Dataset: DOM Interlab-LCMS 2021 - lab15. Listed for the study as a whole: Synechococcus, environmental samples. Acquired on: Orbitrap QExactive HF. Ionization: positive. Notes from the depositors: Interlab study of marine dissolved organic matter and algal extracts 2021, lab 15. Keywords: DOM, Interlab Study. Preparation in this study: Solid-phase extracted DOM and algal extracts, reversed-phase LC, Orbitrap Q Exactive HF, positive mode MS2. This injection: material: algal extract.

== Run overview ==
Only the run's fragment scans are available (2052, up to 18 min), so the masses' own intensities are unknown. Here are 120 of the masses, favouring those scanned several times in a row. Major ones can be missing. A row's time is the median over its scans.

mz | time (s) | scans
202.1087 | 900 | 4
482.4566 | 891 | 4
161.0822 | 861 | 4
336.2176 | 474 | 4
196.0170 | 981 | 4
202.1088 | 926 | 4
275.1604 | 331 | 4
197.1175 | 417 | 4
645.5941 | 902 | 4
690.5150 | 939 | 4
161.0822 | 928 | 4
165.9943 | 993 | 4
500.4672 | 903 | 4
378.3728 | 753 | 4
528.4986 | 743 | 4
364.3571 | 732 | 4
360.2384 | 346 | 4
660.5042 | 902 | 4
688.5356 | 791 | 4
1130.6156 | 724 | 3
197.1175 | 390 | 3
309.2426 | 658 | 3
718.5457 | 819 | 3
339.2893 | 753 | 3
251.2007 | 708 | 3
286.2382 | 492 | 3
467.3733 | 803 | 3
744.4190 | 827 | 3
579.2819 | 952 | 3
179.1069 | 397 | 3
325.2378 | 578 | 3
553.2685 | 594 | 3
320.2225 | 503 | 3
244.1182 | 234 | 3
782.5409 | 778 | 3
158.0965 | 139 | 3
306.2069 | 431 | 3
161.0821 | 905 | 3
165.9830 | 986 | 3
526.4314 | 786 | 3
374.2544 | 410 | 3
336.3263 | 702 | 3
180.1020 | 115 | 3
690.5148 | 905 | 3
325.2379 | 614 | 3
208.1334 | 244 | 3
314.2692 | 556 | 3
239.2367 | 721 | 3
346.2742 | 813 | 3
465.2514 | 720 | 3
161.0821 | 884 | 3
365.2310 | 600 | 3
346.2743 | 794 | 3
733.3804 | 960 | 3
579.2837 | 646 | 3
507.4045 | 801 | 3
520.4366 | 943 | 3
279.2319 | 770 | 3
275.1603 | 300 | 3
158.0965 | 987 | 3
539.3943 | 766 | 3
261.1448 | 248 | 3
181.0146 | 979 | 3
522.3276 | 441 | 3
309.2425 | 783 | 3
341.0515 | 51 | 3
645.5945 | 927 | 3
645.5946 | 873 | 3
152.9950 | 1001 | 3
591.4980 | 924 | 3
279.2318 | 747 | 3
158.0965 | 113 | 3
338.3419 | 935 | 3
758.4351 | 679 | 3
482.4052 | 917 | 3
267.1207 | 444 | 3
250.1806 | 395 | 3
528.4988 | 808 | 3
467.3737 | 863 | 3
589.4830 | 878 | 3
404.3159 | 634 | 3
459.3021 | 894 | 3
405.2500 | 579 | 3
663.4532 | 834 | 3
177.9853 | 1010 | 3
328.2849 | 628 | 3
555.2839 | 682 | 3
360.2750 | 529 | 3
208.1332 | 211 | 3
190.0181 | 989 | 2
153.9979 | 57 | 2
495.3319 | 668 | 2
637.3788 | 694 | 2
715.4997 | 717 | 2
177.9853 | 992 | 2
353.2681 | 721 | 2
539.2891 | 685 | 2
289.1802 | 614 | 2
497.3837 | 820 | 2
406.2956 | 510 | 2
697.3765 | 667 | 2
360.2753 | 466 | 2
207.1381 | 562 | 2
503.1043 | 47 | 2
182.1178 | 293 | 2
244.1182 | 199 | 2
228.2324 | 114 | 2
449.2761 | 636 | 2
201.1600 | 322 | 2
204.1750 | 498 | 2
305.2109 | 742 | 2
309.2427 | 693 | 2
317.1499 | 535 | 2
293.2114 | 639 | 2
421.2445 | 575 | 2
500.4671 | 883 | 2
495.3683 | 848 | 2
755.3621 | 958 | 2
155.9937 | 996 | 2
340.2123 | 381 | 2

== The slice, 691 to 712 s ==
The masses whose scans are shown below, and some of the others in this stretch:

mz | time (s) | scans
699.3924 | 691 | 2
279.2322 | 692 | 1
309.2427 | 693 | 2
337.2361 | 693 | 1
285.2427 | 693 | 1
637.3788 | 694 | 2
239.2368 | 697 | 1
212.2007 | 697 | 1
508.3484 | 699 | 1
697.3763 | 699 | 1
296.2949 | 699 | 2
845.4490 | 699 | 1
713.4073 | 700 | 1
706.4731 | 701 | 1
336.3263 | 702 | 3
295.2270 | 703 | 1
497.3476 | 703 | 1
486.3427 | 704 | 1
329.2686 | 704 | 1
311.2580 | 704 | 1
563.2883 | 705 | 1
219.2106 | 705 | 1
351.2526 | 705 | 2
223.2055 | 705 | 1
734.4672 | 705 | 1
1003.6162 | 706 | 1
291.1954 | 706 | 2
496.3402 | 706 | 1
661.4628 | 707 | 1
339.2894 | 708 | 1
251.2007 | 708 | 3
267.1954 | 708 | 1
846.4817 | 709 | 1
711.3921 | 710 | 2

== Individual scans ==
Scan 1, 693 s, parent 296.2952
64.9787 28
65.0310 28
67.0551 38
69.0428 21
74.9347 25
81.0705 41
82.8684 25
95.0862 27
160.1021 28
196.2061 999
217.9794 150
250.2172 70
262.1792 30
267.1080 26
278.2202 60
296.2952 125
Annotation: The ion is C19H38NO+. Estimated probability 0.99.
Assigned peaks: m/z 81.0705 C6H9+; m/z 196.2061 C13H26N+; m/z 296.2952 precursor

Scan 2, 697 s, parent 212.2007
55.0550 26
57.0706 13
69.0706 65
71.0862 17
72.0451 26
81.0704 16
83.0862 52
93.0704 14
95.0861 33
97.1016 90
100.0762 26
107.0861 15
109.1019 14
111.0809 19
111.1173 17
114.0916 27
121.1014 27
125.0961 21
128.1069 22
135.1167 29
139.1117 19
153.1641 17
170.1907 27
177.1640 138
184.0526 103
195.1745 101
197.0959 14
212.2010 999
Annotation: A weak lead: FA 13:1 amide, C13H25NO, [M+H]+. Estimated probability 0.54.
Assigned peaks: m/z 55.0550 C4H7+; m/z 57.0706 C4H9+; m/z 69.0706 C5H9+; m/z 71.0862 C5H11+; m/z 72.0451 C3H6NO+; m/z 81.0704 C6H9+; m/z 83.0862 C6H11+; m/z 93.0704 C7H9+; m/z 95.0861 C7H11+; m/z 97.1016 C7H13+; m/z 100.0762 C5H10NO+; m/z 107.0861 C8H11+; m/z 109.1019 C8H13+; m/z 111.0809 C7H11O+; m/z 111.1173 C8H15+; m/z 114.0916 C6H12NO+ (loss of C7H14); m/z 125.0961 C8H13O+ (loss of C5H13N); m/z 128.1069 C7H14NO+ (loss of C6H12); m/z 135.1167 C10H15+; m/z 139.1117 C9H15O+ (loss of C4H11N); m/z 153.1641 C11H21+ (loss of C2H5NO); m/z 170.1907 C11H24N+ (loss of C2H2O); m/z 177.1640 C13H21+ (loss of H2O + NH3); m/z 195.1745 C13H23O+ (loss of NH3); m/z 212.2010 precursor

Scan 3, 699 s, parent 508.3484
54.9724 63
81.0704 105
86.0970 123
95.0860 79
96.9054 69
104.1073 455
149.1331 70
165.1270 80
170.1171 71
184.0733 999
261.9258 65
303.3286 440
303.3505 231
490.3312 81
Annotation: By mass alone: 149.1331 C11H17+, 104.1073 C5H14NO+, 95.0860 C7H11+, 86.0970 C5H12N+, 81.0704 C6H9+.

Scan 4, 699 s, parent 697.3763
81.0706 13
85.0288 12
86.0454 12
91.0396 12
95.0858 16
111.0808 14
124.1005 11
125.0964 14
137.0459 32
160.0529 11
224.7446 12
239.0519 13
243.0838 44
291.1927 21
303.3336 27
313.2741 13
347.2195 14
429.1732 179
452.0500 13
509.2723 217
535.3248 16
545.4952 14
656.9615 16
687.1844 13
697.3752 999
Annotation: Likely formula C34H58O13 ([M+Na]+, ion C34H58NaO13+). Estimated probability 0.72.
Assigned peaks: m/z 81.0706 C6H9+; m/z 85.0288 C4H5O2+; m/z 91.0396 C3H7O3+; m/z 95.0858 C7H11+; m/z 111.0808 C7H11O+; m/z 125.0964 C8H13O+; m/z 243.0838 C9H16NaO6+; m/z 313.2741 C19H37O3+; m/z 347.2195 C19H32NaO4+; m/z 429.1732 C18H30NaO10+; m/z 509.2723 C25H42NaO9+; m/z 535.3248 C28H48NaO8+; m/z 697.3752 precursor

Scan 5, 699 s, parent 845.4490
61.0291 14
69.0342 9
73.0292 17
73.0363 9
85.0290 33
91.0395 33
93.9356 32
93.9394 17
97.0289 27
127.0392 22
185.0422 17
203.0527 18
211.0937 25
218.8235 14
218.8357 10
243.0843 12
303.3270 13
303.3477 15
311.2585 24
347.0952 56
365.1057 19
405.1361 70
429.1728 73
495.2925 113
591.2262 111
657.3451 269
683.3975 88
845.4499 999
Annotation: Ion formula probably C40H70NaO17+. This ion alone may not settle the call.

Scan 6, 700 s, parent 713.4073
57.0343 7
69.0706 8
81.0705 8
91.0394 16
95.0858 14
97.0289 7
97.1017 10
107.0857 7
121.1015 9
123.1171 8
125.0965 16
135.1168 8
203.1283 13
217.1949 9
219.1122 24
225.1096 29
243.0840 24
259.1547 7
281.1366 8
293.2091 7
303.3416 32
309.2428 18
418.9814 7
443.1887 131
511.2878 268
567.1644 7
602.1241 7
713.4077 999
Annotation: Likely formula C35H62O13 ([M+Na]+, ion C35H62NaO13+). Estimated probability 0.78.
Assigned peaks: m/z 91.0394 C3H7O3+; m/z 95.0858 C7H11+; m/z 125.0965 C8H13O+; m/z 203.1283 C10H19O4+; m/z 225.1096 C10H18NaO4+; m/z 243.0840 C9H16NaO6+; m/z 309.2428 C19H33O3+; m/z 443.1887 C19H32NaO10+; m/z 511.2878 C25H44NaO9+; m/z 713.4077 precursor

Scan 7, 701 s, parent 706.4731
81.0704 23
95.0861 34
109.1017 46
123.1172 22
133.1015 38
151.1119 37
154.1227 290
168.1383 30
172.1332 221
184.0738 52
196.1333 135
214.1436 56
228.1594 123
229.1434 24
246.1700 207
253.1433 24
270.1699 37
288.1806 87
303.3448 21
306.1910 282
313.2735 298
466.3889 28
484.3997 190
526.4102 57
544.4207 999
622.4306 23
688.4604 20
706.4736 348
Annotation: Likely formula C36H67NO12 ([M+H]+, ion C36H68NO12+). Estimated probability 0.86.
Assigned peaks: m/z 109.1017 C8H13+; m/z 154.1227 C9H16NO+; m/z 172.1332 C9H18NO2+; m/z 196.1333 C11H18NO2+; m/z 214.1436 C11H20NO3+; m/z 228.1594 C12H22NO3+; m/z 246.1700 C12H24NO4+; m/z 288.1806 C14H26NO5+; m/z 306.1910 C14H28NO6+; m/z 484.3997 C28H54NO5+; m/z 526.4102 C30H56NO6+; m/z 544.4207 C30H58NO7+; m/z 706.4736 precursor

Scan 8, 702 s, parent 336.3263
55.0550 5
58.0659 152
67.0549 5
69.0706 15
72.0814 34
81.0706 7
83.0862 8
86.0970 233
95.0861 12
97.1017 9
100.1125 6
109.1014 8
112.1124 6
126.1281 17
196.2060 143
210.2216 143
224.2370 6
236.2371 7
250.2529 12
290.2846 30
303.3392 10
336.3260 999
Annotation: Ion formula probably C22H42NO+. Estimated probability 0.89.
Assigned peaks: m/z 58.0659 C3H8N+; m/z 69.0706 C5H9+; m/z 72.0814 C4H10N+; m/z 86.0970 C5H12N+; m/z 95.0861 C7H11+; m/z 126.1281 C8H16N+; m/z 196.2060 C13H26N+; m/z 210.2216 C14H28N+; m/z 250.2529 C17H32N+ (loss of C5H10O); m/z 290.2846 C20H36N+ (loss of C2H6O); m/z 336.3260 precursor

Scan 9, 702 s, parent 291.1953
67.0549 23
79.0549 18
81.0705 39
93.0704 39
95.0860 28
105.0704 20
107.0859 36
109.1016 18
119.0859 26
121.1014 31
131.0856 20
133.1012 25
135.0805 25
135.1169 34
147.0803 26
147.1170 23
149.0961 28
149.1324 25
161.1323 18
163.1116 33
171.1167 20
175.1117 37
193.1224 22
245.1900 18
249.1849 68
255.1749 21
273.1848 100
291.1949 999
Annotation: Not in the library, but it fragments like 1,7,7-Trimethyl-1,2,3,3a,5a,6,7,8-Octahydrocyclopenta[c]pentalene-4-Carboxylic Acid (CC1CCC2C(C(=O)O)=CC3CC(C)(C)CC132) offset by +56.0262 = +C3H4O. (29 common, 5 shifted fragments) Likely C18H26O3, observed as [M+H]+. The formula is firmer than the structure.
Assigned peaks: m/z 67.0549 C5H7+; m/z 79.0549 C6H7+; m/z 81.0705 C6H9+; m/z 93.0704 C7H9+; m/z 95.0860 C7H11+; m/z 105.0704 C8H9+; m/z 107.0859 C8H11+; m/z 109.1016 C8H13+; m/z 119.0859 C9H11+; m/z 121.1014 C9H13+; m/z 131.0856 C10H11+; m/z 133.1012 C10H13+; m/z 135.0805 C9H11O+; m/z 135.1169 C10H15+; m/z 147.0803 C10H11O+; m/z 147.1170 C11H15+; m/z 149.0961 C10H13O+; m/z 161.1323 C12H17+; m/z 163.1116 C11H15O+; m/z 171.1167 C13H15+; m/z 175.1117 C12H15O+; m/z 193.1224 C12H17O2+ (loss of C6H10O); m/z 245.1900 C17H25O+ (loss of CH2O2); m/z 255.1749 C18H23O+ (loss of 2 H2O); m/z 273.1848 C18H25O2+ (loss of H2O); m/z 291.1949 precursor

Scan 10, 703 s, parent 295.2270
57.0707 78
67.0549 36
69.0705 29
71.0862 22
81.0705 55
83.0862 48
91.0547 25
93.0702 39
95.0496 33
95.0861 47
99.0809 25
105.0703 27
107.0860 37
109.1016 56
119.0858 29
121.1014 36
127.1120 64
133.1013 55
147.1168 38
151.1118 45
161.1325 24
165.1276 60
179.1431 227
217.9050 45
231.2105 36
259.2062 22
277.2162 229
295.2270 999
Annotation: Likely formula C18H30O3 ([M+H]+, ion C18H31O3+). Estimated probability 0.88.
Assigned peaks: m/z 57.0707 C4H9+; m/z 67.0549 C5H7+; m/z 69.0705 C5H9+; m/z 71.0862 C5H11+; m/z 81.0705 C6H9+; m/z 83.0862 C6H11+; m/z 91.0547 C7H7+; m/z 93.0702 C7H9+; m/z 95.0496 C6H7O+; m/z 95.0861 C7H11+; m/z 99.0809 C6H11O+; m/z 105.0703 C8H9+; m/z 107.0860 C8H11+; m/z 109.1016 C8H13+; m/z 119.0858 C9H11+; m/z 121.1014 C9H13+; m/z 127.1120 C8H15O+; m/z 133.1013 C10H13+; m/z 147.1168 C11H15+; m/z 151.1118 C10H15O+; m/z 161.1325 C12H17+; m/z 165.1276 C11H17O+; m/z 179.1431 C12H19O+; m/z 259.2062 C18H27O+ (loss of 2 H2O); m/z 277.2162 C18H29O2+ (loss of H2O); m/z 295.2270 precursor

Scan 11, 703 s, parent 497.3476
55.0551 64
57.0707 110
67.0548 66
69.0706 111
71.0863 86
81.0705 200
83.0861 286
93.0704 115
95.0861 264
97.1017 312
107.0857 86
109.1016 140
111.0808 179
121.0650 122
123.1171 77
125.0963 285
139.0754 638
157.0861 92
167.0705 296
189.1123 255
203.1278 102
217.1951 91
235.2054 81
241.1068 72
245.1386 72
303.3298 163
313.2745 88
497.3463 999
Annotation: Best formula C28H48O7 as [M+H]+; not identified further.
Assigned peaks: m/z 55.0551 C4H7+; m/z 57.0707 C4H9+; m/z 67.0548 C5H7+; m/z 69.0706 C5H9+; m/z 71.0863 C5H11+; m/z 81.0705 C6H9+; m/z 83.0861 C6H11+; m/z 93.0704 C7H9+; m/z 95.0861 C7H11+; m/z 97.1017 C7H13+; m/z 107.0857 C8H11+; m/z 109.1016 C8H13+; m/z 111.0808 C7H11O+; m/z 121.0650 C8H9O+; m/z 123.1171 C9H15+; m/z 125.0963 C8H13O+; m/z 139.0754 C8H11O2+; m/z 157.0861 C8H13O3+; m/z 167.0705 C9H11O3+; m/z 189.1123 C9H17O4+; m/z 203.1278 C10H19O4+; m/z 217.1951 C16H25+; m/z 245.1386 C12H21O5+; m/z 313.2745 C19H37O3+; m/z 497.3463 precursor

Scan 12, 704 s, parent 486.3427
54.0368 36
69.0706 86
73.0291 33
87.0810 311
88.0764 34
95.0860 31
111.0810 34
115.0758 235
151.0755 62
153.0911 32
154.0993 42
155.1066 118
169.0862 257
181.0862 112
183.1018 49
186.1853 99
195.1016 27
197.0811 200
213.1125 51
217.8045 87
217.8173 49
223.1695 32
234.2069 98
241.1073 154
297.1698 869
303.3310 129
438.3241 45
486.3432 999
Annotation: Ion formula probably C26H48NO7+. Estimated probability 0.59.
Assigned peaks: m/z 69.0706 C5H9+; m/z 87.0810 C5H11O+; m/z 115.0758 C6H11O2+; m/z 151.0755 C9H11O2+; m/z 155.1066 C9H15O2+; m/z 169.0862 C9H13O3+; m/z 181.0862 C10H13O3+; m/z 183.1018 C10H15O3+; m/z 186.1853 C11H24NO+; m/z 197.0811 C10H13O4+; m/z 213.1125 C11H17O4+; m/z 234.2069 C12H28NO3+; m/z 241.1073 C12H17O5+; m/z 297.1698 C16H25O5+; m/z 438.3241 C25H44NO5+ (loss of CH4O2); m/z 486.3432 precursor

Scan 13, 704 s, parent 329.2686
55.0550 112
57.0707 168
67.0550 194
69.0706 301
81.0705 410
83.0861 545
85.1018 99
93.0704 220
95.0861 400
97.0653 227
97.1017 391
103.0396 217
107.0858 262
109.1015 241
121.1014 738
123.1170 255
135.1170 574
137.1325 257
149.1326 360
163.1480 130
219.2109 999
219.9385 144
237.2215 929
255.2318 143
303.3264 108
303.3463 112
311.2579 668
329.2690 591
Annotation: Likely formula C19H36O4 ([M+H]+, ion C19H37O4+). Estimated probability 0.95. Likely class: Glycerolipids.
Assigned peaks: m/z 55.0550 C4H7+; m/z 57.0707 C4H9+; m/z 67.0550 C5H7+; m/z 69.0706 C5H9+; m/z 81.0705 C6H9+; m/z 83.0861 C6H11+; m/z 85.1018 C6H13+; m/z 93.0704 C7H9+; m/z 95.0861 C7H11+; m/z 97.0653 C6H9O+; m/z 97.1017 C7H13+; m/z 103.0396 C4H7O3+; m/z 107.0858 C8H11+; m/z 109.1015 C8H13+; m/z 121.1014 C9H13+; m/z 123.1170 C9H15+; m/z 135.1170 C10H15+; m/z 137.1325 C10H17+; m/z 149.1326 C11H17+; m/z 163.1480 C12H19+; m/z 219.2109 C16H27+; m/z 237.2215 C16H29O+ (loss of C3H8O3); m/z 255.2318 C16H31O2+ (loss of C3H6O2); m/z 311.2579 C19H35O3+ (loss of H2O); m/z 329.2690 precursor

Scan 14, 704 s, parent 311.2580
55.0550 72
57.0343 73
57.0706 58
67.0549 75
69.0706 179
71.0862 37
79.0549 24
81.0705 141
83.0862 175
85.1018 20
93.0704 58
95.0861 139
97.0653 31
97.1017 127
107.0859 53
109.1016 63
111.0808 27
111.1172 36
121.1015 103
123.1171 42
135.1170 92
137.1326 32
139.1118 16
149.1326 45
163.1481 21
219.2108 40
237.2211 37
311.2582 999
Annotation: Comes out with scan 13, and the two masses fit one molecule, C19H36O4, as [M+H]+ there and [M+H-H2O]+ here. That would make the ion C19H35O3+.
Assigned peaks: m/z 55.0550 C4H7+; m/z 57.0343 C3H5O+; m/z 57.0706 C4H9+; m/z 67.0549 C5H7+; m/z 69.0706 C5H9+; m/z 71.0862 C5H11+; m/z 79.0549 C6H7+; m/z 81.0705 C6H9+; m/z 83.0862 C6H11+; m/z 85.1018 C6H13+; m/z 93.0704 C7H9+; m/z 95.0861 C7H11+; m/z 97.0653 C6H9O+; m/z 97.1017 C7H13+; m/z 107.0859 C8H11+; m/z 109.1016 C8H13+; m/z 111.0808 C7H11O+; m/z 111.1172 C8H15+; m/z 121.1015 C9H13+; m/z 123.1171 C9H15+; m/z 135.1170 C10H15+; m/z 137.1326 C10H17+; m/z 139.1118 C9H15O+; m/z 149.1326 C11H17+; m/z 163.1481 C12H19+; m/z 219.2108 C16H27+ (loss of C3H8O3); m/z 237.2211 C16H29O+ (loss of C3H6O2); m/z 311.2582 precursor

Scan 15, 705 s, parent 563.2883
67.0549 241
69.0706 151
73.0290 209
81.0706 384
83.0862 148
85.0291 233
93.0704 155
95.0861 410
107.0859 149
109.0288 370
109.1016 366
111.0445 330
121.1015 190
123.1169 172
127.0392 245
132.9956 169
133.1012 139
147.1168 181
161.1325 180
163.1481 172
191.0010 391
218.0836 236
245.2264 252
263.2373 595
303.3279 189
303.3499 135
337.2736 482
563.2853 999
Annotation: Candidate ion formulas, none certain: C27H47O10S+ 0.79. Top candidate: [M+H]+ of C27H46O10S. If C27H47O10S+: assigned product ions: 337.2736 C21H37O3+, 263.2373 C18H31O+, 245.2264 C18H29+, 191.0010 C6H7O5S+, 163.1481 C12H19+, 161.1325 C12H17+, 147.1168 C11H15+, 133.1012 C10H13+, 132.9956 C4H5O3S+, 127.0392 C6H7O3+, 123.1169 C9H15+, 121.1015 C9H13+, 111.0445 C6H7O2+, 109.1016 C8H13+, 109.0288 C6H5O2+, 107.0859 C8H11+, 95.0861 C7H11+, 93.0704 C7H9+, 85.0291 C4H5O2+, 83.0862 C6H11+, 81.0706 C6H9+, 73.0290 C3H5O2+, 69.0706 C5H9+, 67.0549 C5H7+.

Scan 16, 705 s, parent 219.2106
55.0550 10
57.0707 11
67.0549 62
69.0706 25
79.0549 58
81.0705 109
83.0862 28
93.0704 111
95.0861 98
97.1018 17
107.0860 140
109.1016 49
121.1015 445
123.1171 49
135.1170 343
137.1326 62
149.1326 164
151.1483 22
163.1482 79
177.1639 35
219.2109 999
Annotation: The ion is C16H27+. Possibly formed in the source. Estimated probability 1.00.
Assigned peaks: m/z 67.0549 C5H7+; m/z 69.0706 C5H9+; m/z 79.0549 C6H7+; m/z 81.0705 C6H9+; m/z 83.0862 C6H11+; m/z 93.0704 C7H9+; m/z 95.0861 C7H11+; m/z 107.0860 C8H11+; m/z 109.1016 C8H13+; m/z 121.1015 C9H13+ (loss of C7H14); m/z 123.1171 C9H15+ (loss of C7H12); m/z 135.1170 C10H15+ (loss of C6H12); m/z 137.1326 C10H17+ (loss of C6H10); m/z 149.1326 C11H17+ (loss of C5H10); m/z 151.1483 C11H19+ (loss of C5H8); m/z 163.1482 C12H19+ (loss of C4H8); m/z 177.1639 C13H21+ (loss of C3H6); m/z 219.2109 precursor

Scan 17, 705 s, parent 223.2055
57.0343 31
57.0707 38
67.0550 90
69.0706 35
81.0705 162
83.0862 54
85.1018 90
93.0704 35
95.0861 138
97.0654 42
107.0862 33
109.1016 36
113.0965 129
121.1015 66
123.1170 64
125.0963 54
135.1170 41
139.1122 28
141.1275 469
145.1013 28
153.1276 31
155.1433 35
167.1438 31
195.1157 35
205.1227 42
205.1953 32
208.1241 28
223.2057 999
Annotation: The ion is C15H27O+. Estimated probability 1.00.
Assigned peaks: m/z 57.0343 C3H5O+; m/z 57.0707 C4H9+; m/z 67.0550 C5H7+; m/z 69.0706 C5H9+; m/z 81.0705 C6H9+; m/z 83.0862 C6H11+; m/z 85.1018 C6H13+; m/z 93.0704 C7H9+; m/z 95.0861 C7H11+; m/z 97.0654 C6H9O+; m/z 107.0862 C8H11+; m/z 109.1016 C8H13+; m/z 113.0965 C7H13O+; m/z 121.1015 C9H13+; m/z 123.1170 C9H15+; m/z 125.0963 C8H13O+ (loss of C7H14); m/z 135.1170 C10H15+ (loss of C5H12O); m/z 139.1122 C9H15O+ (loss of C6H12); m/z 141.1275 C9H17O+ (loss of C6H10); m/z 153.1276 C10H17O+ (loss of C5H10); m/z 155.1433 C10H19O+ (loss of C5H8); m/z 167.1438 C11H19O+ (loss of C4H8); m/z 205.1953 C15H25+ (loss of H2O); m/z 223.2057 precursor

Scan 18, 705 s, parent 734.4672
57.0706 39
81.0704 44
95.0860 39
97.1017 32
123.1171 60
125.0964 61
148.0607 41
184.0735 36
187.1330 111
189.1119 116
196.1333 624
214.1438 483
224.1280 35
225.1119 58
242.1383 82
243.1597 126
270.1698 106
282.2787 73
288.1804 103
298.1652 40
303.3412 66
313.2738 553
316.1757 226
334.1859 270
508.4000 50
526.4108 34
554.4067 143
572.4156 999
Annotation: Likely formula C37H67NO13 ([M+H]+, ion C37H68NO13+). Estimated probability 0.92.
Assigned peaks: m/z 81.0704 C6H9+; m/z 123.1171 C9H15+; m/z 125.0964 C8H13O+; m/z 148.0607 C5H10NO4+; m/z 187.1330 C10H19O3+; m/z 189.1119 C9H17O4+; m/z 196.1333 C11H18NO2+; m/z 214.1438 C11H20NO3+; m/z 243.1597 C13H23O4+; m/z 288.1804 C14H26NO5+; m/z 298.1652 C15H24NO5+; m/z 313.2738 C19H37O3+; m/z 316.1757 C15H26NO6+; m/z 334.1859 C15H28NO7+; m/z 508.4000 C30H54NO5+; m/z 554.4067 C31H56NO7+; m/z 572.4156 C31H58NO8+

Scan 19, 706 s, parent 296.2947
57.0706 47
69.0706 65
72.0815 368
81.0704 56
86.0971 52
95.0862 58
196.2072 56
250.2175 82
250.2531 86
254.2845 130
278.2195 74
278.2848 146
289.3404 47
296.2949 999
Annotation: The ion is C19H38NO+. Estimated probability 0.97.
Assigned peaks: m/z 57.0706 C4H9+; m/z 69.0706 C5H9+; m/z 72.0815 C4H10N+; m/z 81.0704 C6H9+; m/z 86.0971 C5H12N+; m/z 95.0862 C7H11+; m/z 196.2072 C13H26N+; m/z 250.2531 C17H32N+ (loss of C2H6O); m/z 254.2845 C17H36N+ (loss of C2H2O); m/z 278.2848 C19H36N+ (loss of H2O); m/z 296.2949 precursor

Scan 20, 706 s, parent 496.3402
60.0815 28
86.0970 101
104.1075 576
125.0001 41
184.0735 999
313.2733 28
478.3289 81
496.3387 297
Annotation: Level 3: LPC 16:0 | C24H50NO7P | [M+H]+.
Assigned peaks: m/z 86.0970 C5H12N+; m/z 104.1075 C5H14NO+; m/z 125.0001 C2H6O4P+; m/z 184.0735 C5H15NO4P+; m/z 496.3387 precursor

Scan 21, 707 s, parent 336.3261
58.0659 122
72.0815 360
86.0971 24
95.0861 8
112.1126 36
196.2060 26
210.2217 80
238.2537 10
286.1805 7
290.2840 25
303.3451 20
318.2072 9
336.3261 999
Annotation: The ion is C22H42NO+. Estimated probability 0.93.
Assigned peaks: m/z 58.0659 C3H8N+; m/z 72.0815 C4H10N+; m/z 86.0971 C5H12N+; m/z 112.1126 C7H14N+; m/z 196.2060 C13H26N+; m/z 210.2217 C14H28N+; m/z 336.3261 precursor

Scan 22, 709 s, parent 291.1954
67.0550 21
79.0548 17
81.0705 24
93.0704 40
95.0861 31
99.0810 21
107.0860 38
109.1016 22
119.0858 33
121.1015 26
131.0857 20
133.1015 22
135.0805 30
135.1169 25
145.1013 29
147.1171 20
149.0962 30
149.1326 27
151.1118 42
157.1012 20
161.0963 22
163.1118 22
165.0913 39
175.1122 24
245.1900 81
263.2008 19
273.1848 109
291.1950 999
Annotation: The ion is C18H27O3+. Estimated probability 0.99.
Assigned peaks: m/z 67.0550 C5H7+; m/z 79.0548 C6H7+; m/z 81.0705 C6H9+; m/z 93.0704 C7H9+; m/z 95.0861 C7H11+; m/z 99.0810 C6H11O+; m/z 107.0860 C8H11+; m/z 109.1016 C8H13+; m/z 119.0858 C9H11+; m/z 121.1015 C9H13+; m/z 131.0857 C10H11+; m/z 133.1015 C10H13+; m/z 135.0805 C9H11O+; m/z 135.1169 C10H15+; m/z 145.1013 C11H13+; m/z 147.1171 C11H15+; m/z 149.0962 C10H13O+; m/z 149.1326 C11H17+; m/z 151.1118 C10H15O+; m/z 157.1012 C12H13+; m/z 161.0963 C11H13O+; m/z 163.1118 C11H15O+; m/z 165.0913 C10H13O2+; m/z 175.1122 C12H15O+; m/z 245.1900 C17H25O+ (loss of CH2O2); m/z 263.2008 C17H27O2+ (loss of CO); m/z 273.1848 C18H25O2+ (loss of H2O); m/z 291.1950 precursor

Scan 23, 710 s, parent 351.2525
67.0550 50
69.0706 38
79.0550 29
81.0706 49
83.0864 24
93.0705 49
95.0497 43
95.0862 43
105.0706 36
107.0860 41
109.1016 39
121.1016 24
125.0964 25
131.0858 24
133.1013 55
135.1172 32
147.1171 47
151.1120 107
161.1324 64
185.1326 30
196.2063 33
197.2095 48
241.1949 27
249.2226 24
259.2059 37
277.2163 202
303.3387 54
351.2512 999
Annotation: Candidate ion formulas, none certain: C21H35O4+ 0.78. If C21H35O4+: fragments: 277.2163 C18H29O2+, 259.2059 C18H27O+, 249.2226 C17H29O+, 241.1949 C18H25+, 185.1326 C14H17+, 161.1324 C12H17+, 151.1120 C10H15O+, 147.1171 C11H15+, 135.1172 C10H15+, 133.1013 C10H13+, 131.0858 C10H11+, 125.0964 C8H13O+, 121.1016 C9H13+, 109.1016 C8H13+, 107.0860 C8H11+, 105.0706 C8H9+, 95.0862 C7H11+, 95.0497 C6H7O+, 93.0705 C7H9+, 83.0864 C6H11+, 81.0706 C6H9+, 79.0550 C6H7+, 69.0706 C5H9+, 67.0550 C5H7+.

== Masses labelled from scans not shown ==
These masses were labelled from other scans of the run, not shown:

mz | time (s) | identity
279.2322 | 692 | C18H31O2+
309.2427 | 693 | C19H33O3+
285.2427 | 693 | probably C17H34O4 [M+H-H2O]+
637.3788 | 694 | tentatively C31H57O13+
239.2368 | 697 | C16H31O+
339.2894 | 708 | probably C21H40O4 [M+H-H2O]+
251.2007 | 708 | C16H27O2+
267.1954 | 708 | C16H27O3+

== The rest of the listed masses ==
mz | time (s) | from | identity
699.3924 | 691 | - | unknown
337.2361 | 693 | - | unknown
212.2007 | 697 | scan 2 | tentatively FA 13:1 amide, C13H25NO [M+H]+
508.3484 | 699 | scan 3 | unknown
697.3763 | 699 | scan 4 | probably C34H58O13 [M+Na]+
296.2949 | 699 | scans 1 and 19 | C19H38NO+
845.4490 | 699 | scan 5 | tentatively C40H70NaO17+
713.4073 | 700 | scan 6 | probably C35H62O13 [M+Na]+
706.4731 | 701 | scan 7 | probably C36H67NO12 [M+H]+
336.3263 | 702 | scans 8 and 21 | tentatively C22H42NO+
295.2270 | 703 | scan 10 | probably C18H30O3 [M+H]+
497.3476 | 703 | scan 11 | probably C28H48O7 [M+H]+
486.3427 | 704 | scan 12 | tentatively C26H48NO7+
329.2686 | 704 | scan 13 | probably C19H36O4 [M+H]+
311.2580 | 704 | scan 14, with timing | probably [M+H-H2O]+ of the molecule that gives 329.2686 (C19H36O4)
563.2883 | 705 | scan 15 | unknown
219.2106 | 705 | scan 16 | C16H27+
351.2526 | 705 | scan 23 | unknown
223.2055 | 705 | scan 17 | C15H27O+
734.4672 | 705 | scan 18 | probably C37H67NO13 [M+H]+
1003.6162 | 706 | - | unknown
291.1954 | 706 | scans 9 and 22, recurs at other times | probably C18H26O3 [M+H]+ (perhaps background, or a peak's tail)
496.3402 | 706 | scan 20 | LPC 16:0, C24H50NO7P [M+H]+
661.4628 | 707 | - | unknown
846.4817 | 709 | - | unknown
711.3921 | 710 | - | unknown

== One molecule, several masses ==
- At 704 s, 2 masses probably come from one molecule, C19H36O4: 329.2686 [M+H]+ and 311.2580 [M+H-H2O]+.